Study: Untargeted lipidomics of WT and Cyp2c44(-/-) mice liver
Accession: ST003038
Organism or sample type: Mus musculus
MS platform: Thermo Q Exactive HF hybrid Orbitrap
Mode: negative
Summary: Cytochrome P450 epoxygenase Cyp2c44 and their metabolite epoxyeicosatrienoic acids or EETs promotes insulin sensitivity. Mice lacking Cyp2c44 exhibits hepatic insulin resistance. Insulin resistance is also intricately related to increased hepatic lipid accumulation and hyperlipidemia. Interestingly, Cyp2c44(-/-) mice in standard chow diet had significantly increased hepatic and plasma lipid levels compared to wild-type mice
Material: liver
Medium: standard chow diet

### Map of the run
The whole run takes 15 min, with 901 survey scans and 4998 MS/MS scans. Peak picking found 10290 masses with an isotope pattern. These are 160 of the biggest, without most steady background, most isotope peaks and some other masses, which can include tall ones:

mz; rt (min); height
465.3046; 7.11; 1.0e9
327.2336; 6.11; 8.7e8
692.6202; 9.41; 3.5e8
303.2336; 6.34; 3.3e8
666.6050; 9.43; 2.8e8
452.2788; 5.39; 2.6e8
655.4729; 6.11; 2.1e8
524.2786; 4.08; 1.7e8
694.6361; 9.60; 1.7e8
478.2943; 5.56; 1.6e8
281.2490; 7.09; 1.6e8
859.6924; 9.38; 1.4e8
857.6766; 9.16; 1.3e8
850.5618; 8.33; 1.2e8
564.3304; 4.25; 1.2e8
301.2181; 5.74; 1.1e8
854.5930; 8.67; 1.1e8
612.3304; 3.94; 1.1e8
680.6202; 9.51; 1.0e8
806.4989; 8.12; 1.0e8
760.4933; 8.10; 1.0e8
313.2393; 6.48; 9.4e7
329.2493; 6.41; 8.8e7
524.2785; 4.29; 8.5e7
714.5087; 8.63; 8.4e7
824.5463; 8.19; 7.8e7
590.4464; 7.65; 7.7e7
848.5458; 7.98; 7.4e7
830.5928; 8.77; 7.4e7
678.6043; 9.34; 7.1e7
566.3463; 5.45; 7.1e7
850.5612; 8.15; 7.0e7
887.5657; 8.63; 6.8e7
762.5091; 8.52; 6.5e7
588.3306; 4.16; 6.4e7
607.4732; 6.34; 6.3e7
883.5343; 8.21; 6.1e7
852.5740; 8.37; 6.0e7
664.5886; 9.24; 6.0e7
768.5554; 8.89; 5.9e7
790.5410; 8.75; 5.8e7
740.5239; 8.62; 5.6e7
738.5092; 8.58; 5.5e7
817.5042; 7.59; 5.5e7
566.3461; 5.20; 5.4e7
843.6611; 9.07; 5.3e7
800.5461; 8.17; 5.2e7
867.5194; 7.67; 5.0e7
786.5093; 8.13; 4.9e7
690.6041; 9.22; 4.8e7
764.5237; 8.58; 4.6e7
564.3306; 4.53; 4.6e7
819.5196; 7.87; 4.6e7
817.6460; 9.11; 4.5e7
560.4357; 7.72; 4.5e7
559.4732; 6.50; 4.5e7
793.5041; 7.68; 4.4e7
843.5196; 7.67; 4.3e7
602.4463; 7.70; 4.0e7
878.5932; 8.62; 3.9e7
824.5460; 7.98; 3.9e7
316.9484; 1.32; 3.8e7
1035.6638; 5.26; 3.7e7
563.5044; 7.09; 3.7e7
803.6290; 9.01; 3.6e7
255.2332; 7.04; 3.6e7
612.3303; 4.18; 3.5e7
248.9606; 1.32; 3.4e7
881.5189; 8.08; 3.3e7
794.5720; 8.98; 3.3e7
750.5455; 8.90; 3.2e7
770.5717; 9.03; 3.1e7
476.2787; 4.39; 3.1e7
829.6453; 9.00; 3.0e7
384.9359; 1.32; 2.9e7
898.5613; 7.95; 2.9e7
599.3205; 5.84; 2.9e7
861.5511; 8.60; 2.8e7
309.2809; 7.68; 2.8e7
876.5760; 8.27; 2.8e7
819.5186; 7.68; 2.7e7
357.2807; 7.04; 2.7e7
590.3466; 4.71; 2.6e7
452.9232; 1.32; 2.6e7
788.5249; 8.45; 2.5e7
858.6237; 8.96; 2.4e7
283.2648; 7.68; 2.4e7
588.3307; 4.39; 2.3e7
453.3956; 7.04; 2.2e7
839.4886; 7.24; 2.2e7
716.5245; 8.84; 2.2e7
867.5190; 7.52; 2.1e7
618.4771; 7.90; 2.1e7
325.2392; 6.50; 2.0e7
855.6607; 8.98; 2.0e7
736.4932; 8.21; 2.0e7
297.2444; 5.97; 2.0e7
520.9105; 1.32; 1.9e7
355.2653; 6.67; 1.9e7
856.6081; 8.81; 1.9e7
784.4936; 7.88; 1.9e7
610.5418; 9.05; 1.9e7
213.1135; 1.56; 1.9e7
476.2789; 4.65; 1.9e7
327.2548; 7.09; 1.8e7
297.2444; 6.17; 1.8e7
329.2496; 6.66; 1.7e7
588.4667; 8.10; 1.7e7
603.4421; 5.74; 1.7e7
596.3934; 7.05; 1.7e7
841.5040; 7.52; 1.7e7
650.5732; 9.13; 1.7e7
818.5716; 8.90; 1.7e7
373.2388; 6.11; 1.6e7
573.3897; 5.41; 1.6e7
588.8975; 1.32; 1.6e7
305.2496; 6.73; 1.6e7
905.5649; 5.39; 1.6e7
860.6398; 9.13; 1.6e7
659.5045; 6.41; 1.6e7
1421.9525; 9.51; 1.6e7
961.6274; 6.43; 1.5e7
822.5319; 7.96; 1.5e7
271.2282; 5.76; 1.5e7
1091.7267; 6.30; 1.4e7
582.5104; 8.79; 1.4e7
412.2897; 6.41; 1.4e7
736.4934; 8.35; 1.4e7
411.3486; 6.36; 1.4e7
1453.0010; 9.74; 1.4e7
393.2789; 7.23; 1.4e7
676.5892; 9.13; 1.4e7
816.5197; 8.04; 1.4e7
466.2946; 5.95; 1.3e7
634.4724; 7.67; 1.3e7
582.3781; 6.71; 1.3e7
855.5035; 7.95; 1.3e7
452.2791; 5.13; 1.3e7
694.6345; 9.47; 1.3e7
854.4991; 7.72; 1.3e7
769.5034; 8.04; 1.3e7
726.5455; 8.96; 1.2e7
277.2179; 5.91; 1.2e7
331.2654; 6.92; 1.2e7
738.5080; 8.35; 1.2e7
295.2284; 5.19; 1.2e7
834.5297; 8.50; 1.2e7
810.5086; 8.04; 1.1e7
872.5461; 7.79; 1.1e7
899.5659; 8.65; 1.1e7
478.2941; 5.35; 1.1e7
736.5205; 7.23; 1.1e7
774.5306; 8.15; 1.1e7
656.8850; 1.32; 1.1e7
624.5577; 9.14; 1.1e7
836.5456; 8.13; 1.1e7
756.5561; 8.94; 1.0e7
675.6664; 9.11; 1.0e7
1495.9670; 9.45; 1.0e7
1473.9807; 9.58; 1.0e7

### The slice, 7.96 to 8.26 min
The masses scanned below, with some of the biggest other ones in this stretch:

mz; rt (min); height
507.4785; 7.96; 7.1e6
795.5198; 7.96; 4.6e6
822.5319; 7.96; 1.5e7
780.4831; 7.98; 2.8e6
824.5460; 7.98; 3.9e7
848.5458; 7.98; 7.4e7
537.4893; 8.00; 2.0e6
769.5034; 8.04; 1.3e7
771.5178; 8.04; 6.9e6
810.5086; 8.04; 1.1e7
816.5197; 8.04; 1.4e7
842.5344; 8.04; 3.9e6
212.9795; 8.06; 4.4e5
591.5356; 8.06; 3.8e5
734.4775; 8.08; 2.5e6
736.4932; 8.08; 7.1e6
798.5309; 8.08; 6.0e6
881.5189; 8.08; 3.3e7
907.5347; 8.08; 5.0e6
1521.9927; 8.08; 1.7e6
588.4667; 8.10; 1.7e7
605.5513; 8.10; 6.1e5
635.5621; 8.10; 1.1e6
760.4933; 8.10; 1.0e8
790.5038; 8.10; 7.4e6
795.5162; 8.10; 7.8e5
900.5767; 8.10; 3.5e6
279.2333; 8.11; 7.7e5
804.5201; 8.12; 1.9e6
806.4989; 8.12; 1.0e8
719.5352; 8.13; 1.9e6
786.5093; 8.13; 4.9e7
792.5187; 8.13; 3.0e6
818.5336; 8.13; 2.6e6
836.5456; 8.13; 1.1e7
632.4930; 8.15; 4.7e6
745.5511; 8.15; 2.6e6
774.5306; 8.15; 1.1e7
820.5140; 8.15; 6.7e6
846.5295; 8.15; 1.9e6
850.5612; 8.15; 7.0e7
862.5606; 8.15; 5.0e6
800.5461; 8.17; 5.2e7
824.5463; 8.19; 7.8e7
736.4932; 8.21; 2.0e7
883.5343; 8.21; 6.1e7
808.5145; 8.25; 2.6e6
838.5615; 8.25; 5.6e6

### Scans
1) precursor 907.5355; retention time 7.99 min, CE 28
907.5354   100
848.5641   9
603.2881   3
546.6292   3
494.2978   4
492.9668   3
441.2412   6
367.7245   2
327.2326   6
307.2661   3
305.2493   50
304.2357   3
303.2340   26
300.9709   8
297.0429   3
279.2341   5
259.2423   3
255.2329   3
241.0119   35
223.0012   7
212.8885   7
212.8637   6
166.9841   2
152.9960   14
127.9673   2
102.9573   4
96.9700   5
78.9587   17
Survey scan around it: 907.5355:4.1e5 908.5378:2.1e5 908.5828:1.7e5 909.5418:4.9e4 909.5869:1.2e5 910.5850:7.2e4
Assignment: PI 20:3_20:4, C49H81O13P, [M-H]-; phosphatidylinositol by its class-specific fragments. Chain lengths come from the fragments; sn-positions and double-bond positions are open.
Assigned peaks: 78.9587 O3P-; 96.9700 H2O4P-; 152.9960 C3H6O5P-; 223.0012 C6H8O7P-; 241.0119 C6H10O8P-; 255.2329 C16H31O2-; 279.2341 C18H31O2-; 303.2340 C20H31O2-; 305.2493 C20H33O2-; 327.2326 C22H31O2-; 441.2412 C23H38O6P-; 907.5354 C49H80O13P- precursor

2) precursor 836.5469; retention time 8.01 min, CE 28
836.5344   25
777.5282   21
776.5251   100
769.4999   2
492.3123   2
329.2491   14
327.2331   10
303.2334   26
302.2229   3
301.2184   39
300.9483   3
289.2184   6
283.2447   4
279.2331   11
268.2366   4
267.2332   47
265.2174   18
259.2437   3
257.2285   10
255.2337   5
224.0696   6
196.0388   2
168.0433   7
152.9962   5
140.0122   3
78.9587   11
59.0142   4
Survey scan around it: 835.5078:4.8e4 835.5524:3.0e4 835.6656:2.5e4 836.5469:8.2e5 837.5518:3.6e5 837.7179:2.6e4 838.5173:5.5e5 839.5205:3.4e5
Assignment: Fragments are those of a phosphatidylcholine. Mass fits PC 37:6, C45H78NO8P, as [M+HCOO]-.
Assigned peaks: 59.0142 C2H3O2-; 78.9587 O3P-; 152.9962 C3H6O5P-; 168.0433 C4H11NO4P-; 224.0696 C7H15NO5P-; 255.2337 C16H31O2-; 257.2285 C19H29-; 265.2174 C17H29O2-; 267.2332 C17H31O2-; 279.2331 C18H31O2-; 289.2184 C19H29O2-; 301.2184 C20H29O2-; 303.2334 C20H31O2-; 327.2331 C22H31O2-; 329.2491 C22H33O2-; 776.5251 C44H75NO8P- (C2H4O2 lost)

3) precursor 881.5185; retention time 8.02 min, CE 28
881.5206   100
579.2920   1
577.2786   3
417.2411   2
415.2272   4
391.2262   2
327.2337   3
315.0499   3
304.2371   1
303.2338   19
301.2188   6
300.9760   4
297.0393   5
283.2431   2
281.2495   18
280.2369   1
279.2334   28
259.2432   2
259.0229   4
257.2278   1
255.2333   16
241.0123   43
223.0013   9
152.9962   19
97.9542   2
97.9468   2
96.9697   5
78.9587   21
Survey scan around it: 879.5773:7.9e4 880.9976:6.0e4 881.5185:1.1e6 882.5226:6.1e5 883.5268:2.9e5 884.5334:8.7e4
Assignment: [M-H]- of PI 18:2_20:4, C47H79O13P (rule-based lipid annotation).
Assigned peaks: 78.9587 O3P-; 96.9697 H2O4P-; 152.9962 C3H6O5P-; 223.0013 C6H8O7P-; 241.0123 C6H10O8P-; 255.2333 C16H31O2-; 259.0229 C6H12O9P-; 259.2432 C19H31-; 279.2334 C18H31O2-; 281.2495 C18H33O2-; 283.2431 C21H31-; 297.0393 C9H14O9P-; 300.9760 C10H6O9P-; 301.2188 C20H29O2-; 303.2338 C20H31O2-; 315.0499 C9H16O10P-; 327.2337 C22H31O2-; 391.2262 C19H36O6P-; 417.2411 C21H38O6P-; 577.2786 C27H46O11P-; 881.5206 C47H78O13P- precursor

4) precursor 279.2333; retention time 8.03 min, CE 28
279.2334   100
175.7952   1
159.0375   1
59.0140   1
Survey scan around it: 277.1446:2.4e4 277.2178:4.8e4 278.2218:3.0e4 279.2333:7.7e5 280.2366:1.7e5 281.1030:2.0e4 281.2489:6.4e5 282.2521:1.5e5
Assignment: Ion formula probably C18H31O2-. Possibly formed in the source.

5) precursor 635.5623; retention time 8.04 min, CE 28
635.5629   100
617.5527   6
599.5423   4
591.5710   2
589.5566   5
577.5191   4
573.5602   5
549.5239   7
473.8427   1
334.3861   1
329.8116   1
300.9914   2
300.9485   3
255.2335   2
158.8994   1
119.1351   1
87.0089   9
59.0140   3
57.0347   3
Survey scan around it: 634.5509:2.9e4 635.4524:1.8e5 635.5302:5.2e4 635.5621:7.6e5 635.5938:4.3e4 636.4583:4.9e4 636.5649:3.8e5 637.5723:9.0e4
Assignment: Ion formula probably C40H75O5-.
Assigned peaks: 57.0347 C3H5O-; 59.0140 C2H3O2-; 87.0089 C3H3O3-; 255.2335 C16H31O2-; 577.5191 C37H69O4- (C3H6O lost); 589.5566 C39H73O3- (CH2O2 lost); 591.5710 C39H75O3- (CO2 lost); 599.5423 C40H71O3- (2 H2O lost); 617.5527 C40H73O4- (H2O lost); 635.5629 C40H75O5- precursor

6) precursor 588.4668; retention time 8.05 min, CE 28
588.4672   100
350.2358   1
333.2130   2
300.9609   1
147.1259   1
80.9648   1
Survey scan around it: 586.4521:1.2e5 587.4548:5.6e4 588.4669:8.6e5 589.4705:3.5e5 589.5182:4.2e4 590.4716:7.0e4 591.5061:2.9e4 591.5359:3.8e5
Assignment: The ion is C33H66NO5S-. A better scan would help confirm this.

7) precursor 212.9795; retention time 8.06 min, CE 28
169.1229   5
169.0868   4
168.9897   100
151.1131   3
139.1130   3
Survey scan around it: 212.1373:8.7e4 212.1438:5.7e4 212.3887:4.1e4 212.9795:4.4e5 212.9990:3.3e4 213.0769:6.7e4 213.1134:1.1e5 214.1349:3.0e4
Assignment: [M-H]- of C4HF7O2; probably PFBA, O=C(O)C(F)(F)C(F)(F)C(F)(F)F or a near isomer. Class: Alkyl halides.
Assigned peaks: 168.9897 C3F7- (CO2 lost)
Ranked candidates for C4HF7O2 [M-H]-: 0.49 PFBA, O=C(O)C(F)(F)C(F)(F)C(F)(F)F; 0.51 something else

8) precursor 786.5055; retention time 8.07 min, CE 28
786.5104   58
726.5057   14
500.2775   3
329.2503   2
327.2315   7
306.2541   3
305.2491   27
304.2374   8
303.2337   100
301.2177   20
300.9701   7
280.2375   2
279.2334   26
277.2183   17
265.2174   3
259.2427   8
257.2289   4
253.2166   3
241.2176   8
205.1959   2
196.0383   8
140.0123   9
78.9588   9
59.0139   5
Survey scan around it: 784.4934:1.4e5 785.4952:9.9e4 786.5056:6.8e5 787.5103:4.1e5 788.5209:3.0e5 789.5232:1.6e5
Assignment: phosphatidylethanolamine; PE 20:4_20:4; C45H74NO8P; [M-H]-.
Assigned peaks: 59.0139 C2H3O2-; 78.9588 O3P-; 140.0123 C2H7NO4P-; 196.0383 C5H11NO5P-; 241.2176 C15H29O2-; 259.2427 C19H31-; 277.2183 C18H29O2-; 279.2334 C18H31O2-; 301.2177 C20H29O2-; 303.2337 C20H31O2-; 305.2491 C20H33O2-; 327.2315 C15H36O5P-; 786.5104 C45H73NO8P- precursor

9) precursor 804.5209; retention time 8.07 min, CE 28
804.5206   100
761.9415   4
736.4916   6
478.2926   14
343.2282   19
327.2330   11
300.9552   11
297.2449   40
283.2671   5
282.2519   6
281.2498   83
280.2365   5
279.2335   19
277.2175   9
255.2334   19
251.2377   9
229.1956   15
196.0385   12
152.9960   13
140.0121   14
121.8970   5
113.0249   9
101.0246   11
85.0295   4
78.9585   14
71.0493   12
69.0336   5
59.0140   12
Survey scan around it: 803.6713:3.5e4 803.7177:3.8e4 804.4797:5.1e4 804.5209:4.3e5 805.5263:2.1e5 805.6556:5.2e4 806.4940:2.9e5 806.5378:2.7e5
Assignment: A weak lead: PE 40:7;O, C45H76NO9P, [M-H]-.
Assigned peaks: 59.0140 C2H3O2-; 78.9585 O3P-; 85.0295 C4H5O2-; 101.0246 C4H5O3-; 113.0249 C5H5O3-; 140.0121 C2H7NO4P-; 152.9960 C3H6O5P-; 196.0385 C5H11NO5P-; 229.1956 C17H25-; 251.2377 C17H31O-; 255.2334 C16H31O2-; 277.2175 C18H29O2-; 279.2335 C18H31O2-; 281.2498 C18H33O2-; 297.2449 C18H33O3-; 327.2330 C22H31O2-; 343.2282 C22H31O3-; 736.4916 C41H71NO8P- (C4H4O lost); 804.5206 C45H75NO9P- precursor

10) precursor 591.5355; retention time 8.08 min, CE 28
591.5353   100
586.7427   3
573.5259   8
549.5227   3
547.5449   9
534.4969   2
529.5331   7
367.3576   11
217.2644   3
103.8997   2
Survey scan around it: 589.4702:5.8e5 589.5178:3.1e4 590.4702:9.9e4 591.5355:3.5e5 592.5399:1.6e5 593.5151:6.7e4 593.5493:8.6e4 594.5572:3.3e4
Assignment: Mass differences fit H2O to 573.5259, CO2 to 547.5449. Formula candidates: C38H71O4-, score 0.90. Top candidate: [M-H]- of C38H72O4. If C38H71O4-: assigned ions: 573.5259 C38H69O3-, 547.5449 C37H71O2-, 367.3576 C24H47O2-.

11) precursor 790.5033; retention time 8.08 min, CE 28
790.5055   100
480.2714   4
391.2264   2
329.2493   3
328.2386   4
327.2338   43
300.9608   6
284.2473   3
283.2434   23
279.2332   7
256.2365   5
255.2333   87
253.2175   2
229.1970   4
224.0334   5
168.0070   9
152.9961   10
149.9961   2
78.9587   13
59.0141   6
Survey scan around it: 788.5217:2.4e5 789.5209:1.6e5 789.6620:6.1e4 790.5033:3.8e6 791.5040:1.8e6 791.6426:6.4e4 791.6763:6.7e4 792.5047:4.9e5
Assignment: Likely formula C44H74NO9P ([M-H]-, ion C44H73NO9P-). Class: Glycerophospholipids.
Assigned peaks: 59.0141 C2H3O2-; 78.9587 O3P-; 152.9961 C3H6O5P-; 168.0070 C3H7NO5P-; 224.0334 C6H11NO6P-; 229.1970 C17H25-; 255.2333 C16H31O2-; 279.2332 C18H31O2-; 283.2434 C21H31-; 327.2338 C22H31O2-; 790.5055 C44H73NO9P- precursor
Ranked candidates for C44H74NO9P [M-H]-: 0.09 CCC=CCC=CCC=CCC=CCC=CCC=CCCC(=O)OC(COC(=O)CCCCCCCCCCCCCCC)COP(=O)(O)OCCNC=O (in silico); 0.03 CCC=CCC=CCC=CCC=CCC=CCC=CCCC(=O)OCC(COP(=O)(O)OCCNC(=O)CCCCCCCCCCCCC)OC(=O)CC; 0.88 something else

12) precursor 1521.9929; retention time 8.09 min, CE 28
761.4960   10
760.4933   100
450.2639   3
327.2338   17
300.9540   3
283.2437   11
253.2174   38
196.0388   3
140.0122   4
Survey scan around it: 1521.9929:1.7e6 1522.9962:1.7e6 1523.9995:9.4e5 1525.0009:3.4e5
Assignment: The ion is C86H143N2O16P2-. This ion alone may not settle the call. Some main peaks are unassigned, so the spectrum may be mixed.

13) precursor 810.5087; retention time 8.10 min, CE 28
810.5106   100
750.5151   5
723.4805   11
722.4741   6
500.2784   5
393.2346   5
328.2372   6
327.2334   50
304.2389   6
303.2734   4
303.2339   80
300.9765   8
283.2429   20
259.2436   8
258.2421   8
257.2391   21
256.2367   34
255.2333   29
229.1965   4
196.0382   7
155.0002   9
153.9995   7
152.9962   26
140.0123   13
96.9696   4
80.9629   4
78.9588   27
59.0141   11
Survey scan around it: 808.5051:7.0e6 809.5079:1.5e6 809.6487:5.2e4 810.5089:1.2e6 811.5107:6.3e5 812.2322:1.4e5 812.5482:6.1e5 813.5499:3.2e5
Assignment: PE 20:4_22:6, C47H74NO8P, [M-H]-; phosphatidylethanolamine by its class-specific fragments. Double-bond positions are not determined.
Assigned peaks: 59.0141 C2H3O2-; 78.9588 O3P-; 96.9696 H2O4P-; 140.0123 C2H7NO4P-; 152.9962 C3H6O5P-; 196.0382 C5H11NO5P-; 229.1965 C17H25-; 255.2333 C16H31O2-; 259.2436 C19H31-; 283.2429 C21H31-; 303.2339 C20H31O2-; 327.2334 C22H31O2-; 500.2784 C25H43NO7P-; 810.5106 C47H73NO8P- precursor

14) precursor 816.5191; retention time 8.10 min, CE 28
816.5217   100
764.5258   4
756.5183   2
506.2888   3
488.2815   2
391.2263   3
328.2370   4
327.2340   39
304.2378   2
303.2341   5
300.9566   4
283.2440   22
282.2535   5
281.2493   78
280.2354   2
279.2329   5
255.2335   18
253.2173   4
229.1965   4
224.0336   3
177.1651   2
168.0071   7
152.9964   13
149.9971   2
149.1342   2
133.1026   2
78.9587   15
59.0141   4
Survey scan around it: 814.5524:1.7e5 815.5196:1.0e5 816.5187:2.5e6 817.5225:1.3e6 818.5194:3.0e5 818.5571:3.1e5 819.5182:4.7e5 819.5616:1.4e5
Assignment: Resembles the [M-H]- spectrum of PE 40:7 (m/z 788.5236); the precursor differs by +CO. Formula C46H76NO9P, [M-H]-. Treat the relationship as a lead only.
Assigned peaks: 78.9587 O3P-; 168.0071 C3H7NO5P-; 177.1651 C13H21-; 224.0336 C6H11NO6P-; 229.1965 C17H25-; 281.2493 C18H33O2-; 283.2440 C21H31-; 327.2340 C22H31O2-; 506.2888 C24H45NO8P-; 816.5217 C46H75NO9P- precursor

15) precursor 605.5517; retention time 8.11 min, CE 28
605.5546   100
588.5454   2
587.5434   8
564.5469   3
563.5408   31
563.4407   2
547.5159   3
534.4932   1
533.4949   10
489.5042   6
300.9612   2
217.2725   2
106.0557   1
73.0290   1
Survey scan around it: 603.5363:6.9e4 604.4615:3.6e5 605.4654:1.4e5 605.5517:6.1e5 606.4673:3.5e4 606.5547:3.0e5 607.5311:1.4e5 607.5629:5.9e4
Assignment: Ion formula probably C39H73O4-. A better scan would help confirm this.
Assigned peaks: 73.0290 C3H5O2-; 489.5042 C34H65O-; 533.4949 C35H65O3- (C4H8O lost); 563.5408 C37H71O3- (C2H2O lost); 587.5434 C39H71O3- (H2O lost); 605.5546 C39H73O4- precursor

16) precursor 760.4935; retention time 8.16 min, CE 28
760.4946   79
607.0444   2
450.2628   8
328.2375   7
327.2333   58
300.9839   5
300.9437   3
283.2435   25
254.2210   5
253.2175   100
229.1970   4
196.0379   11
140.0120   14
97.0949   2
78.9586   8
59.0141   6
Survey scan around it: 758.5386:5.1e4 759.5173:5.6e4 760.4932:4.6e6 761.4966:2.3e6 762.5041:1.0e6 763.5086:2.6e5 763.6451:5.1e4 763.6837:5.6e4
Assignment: PE 16:1_22:6, C43H72NO8P, [M-H]-; phosphatidylethanolamine by its class-specific fragments.
Assigned peaks: 59.0141 C2H3O2-; 78.9586 O3P-; 140.0120 C2H7NO4P-; 196.0379 C5H11NO5P-; 229.1970 C17H25-; 253.2175 C16H29O2-; 283.2435 C21H31-; 327.2333 C22H31O2-; 450.2628 C21H41NO7P-; 760.4946 C43H71NO8P- precursor

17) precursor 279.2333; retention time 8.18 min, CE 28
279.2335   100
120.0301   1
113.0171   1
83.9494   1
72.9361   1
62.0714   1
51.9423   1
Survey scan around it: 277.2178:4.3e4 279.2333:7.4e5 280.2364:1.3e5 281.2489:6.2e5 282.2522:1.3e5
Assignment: Ion formula probably C18H31O2-. Possibly formed in the source.

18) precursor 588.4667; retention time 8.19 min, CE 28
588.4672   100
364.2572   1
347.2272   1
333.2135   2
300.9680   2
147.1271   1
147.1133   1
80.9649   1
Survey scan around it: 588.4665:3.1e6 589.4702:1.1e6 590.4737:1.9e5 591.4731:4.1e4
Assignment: The ion is C33H66NO5S-. A better scan would help confirm this.

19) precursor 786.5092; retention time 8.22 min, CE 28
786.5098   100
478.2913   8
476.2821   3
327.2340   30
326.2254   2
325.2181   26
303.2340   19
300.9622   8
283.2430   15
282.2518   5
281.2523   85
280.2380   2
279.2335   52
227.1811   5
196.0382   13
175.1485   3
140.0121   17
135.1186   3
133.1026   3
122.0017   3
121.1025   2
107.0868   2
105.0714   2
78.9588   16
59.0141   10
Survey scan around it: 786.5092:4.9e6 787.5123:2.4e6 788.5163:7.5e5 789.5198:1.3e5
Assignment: Likely formula C43H76NO8P ([M+Na-2H]-, ion C43H74NNaO8P-). This ion alone may not settle the call.
Assigned peaks: 59.0141 C2H3O2-; 78.9588 O3P-; 227.1811 C17H23-; 279.2335 C18H31O2-; 283.2430 C21H31-; 303.2340 C20H31O2-; 325.2181 C22H29O2-; 327.2340 C22H31O2-; 478.2913 C21H46NNaO7P-; 786.5098 C43H74NNaO8P- precursor

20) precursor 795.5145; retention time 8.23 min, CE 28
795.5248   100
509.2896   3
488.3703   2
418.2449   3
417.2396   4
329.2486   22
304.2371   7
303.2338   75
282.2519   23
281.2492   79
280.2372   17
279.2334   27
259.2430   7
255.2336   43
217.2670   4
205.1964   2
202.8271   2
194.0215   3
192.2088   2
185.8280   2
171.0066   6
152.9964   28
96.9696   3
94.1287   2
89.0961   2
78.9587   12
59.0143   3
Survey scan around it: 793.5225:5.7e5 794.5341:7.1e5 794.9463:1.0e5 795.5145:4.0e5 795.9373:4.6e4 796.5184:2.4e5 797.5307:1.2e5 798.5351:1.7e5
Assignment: Ion formula probably C42H77NaO10P-.
Assigned peaks: 59.0143 C2H3O2-; 78.9587 O3P-; 255.2336 C16H31O2-; 259.2430 C19H31-; 279.2334 C18H31O2-; 281.2492 C18H33O2-; 303.2338 C20H31O2-; 329.2486 C22H33O2-; 417.2396 C19H39NaO6P-; 795.5248 C42H77NaO10P- precursor

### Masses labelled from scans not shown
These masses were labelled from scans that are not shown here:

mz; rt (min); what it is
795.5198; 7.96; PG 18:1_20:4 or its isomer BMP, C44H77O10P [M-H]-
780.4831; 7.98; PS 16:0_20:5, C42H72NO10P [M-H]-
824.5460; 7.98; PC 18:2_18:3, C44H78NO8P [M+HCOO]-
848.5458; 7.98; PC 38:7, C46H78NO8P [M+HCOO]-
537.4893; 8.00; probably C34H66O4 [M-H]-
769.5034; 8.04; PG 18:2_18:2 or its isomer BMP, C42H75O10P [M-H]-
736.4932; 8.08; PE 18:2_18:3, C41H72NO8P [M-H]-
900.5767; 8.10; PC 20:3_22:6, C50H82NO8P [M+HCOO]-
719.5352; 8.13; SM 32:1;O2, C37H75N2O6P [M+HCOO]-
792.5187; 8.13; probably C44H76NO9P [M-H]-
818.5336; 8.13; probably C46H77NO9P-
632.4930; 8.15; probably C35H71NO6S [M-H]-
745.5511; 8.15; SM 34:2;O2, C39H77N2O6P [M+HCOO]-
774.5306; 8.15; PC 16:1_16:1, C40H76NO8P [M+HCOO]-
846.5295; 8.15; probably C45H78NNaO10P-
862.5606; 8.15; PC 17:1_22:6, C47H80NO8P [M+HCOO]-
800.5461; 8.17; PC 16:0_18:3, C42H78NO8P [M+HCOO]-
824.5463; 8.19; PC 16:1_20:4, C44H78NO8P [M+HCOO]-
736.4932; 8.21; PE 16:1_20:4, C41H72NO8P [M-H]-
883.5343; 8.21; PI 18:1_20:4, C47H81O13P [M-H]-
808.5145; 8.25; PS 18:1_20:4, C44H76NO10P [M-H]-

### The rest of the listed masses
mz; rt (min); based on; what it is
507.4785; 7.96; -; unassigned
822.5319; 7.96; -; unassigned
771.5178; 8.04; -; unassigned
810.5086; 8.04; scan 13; PE 20:4_22:6, C47H74NO8P [M-H]-
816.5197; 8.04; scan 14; probably C46H76NO9P [M-H]-
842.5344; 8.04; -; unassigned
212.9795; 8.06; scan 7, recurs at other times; likely PFBA or an isomer, C4HF7O2 [M-H]-, usually a lab contaminant (perhaps background, or a peak's tail)
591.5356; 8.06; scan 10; unassigned
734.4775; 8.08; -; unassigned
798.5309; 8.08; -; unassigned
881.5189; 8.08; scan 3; PI 18:2_20:4, C47H79O13P [M-H]-
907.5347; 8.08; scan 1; PI 20:3_20:4, C49H81O13P [M-H]-
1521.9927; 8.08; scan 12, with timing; probably [2M-H]- of the molecule that gives 760.4933 (PE 16:1_22:6)
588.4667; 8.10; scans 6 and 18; probably C33H66NO5S-
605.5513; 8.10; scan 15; tentatively C39H73O4-
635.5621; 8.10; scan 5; tentatively C40H75O5-
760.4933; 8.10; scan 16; PE 16:1_22:6, C43H72NO8P [M-H]-
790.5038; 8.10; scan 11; probably C44H74NO9P [M-H]-
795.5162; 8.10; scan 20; tentatively C42H77NaO10P-
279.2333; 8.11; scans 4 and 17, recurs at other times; tentatively C18H31O2- (perhaps background, or a peak's tail)
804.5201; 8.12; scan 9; tentatively PE 40:7;O, C45H76NO9P [M-H]-
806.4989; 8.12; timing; probably [M+HCOO]- of the molecule that gives 760.4933 (PE 16:1_22:6)
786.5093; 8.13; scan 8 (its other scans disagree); PE 20:4_20:4, C45H74NO8P [M-H]-
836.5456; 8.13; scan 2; PC 37:6, C45H78NO8P [M+HCOO]-
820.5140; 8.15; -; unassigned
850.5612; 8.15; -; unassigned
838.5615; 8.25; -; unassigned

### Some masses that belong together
- At 8.10 min, 3 masses probably come from one molecule, PE 16:1_22:6 (C43H72NO8P): 760.4933 [M-H]-, 806.4989 [M+HCOO]- and 1521.9927 [2M-H]-.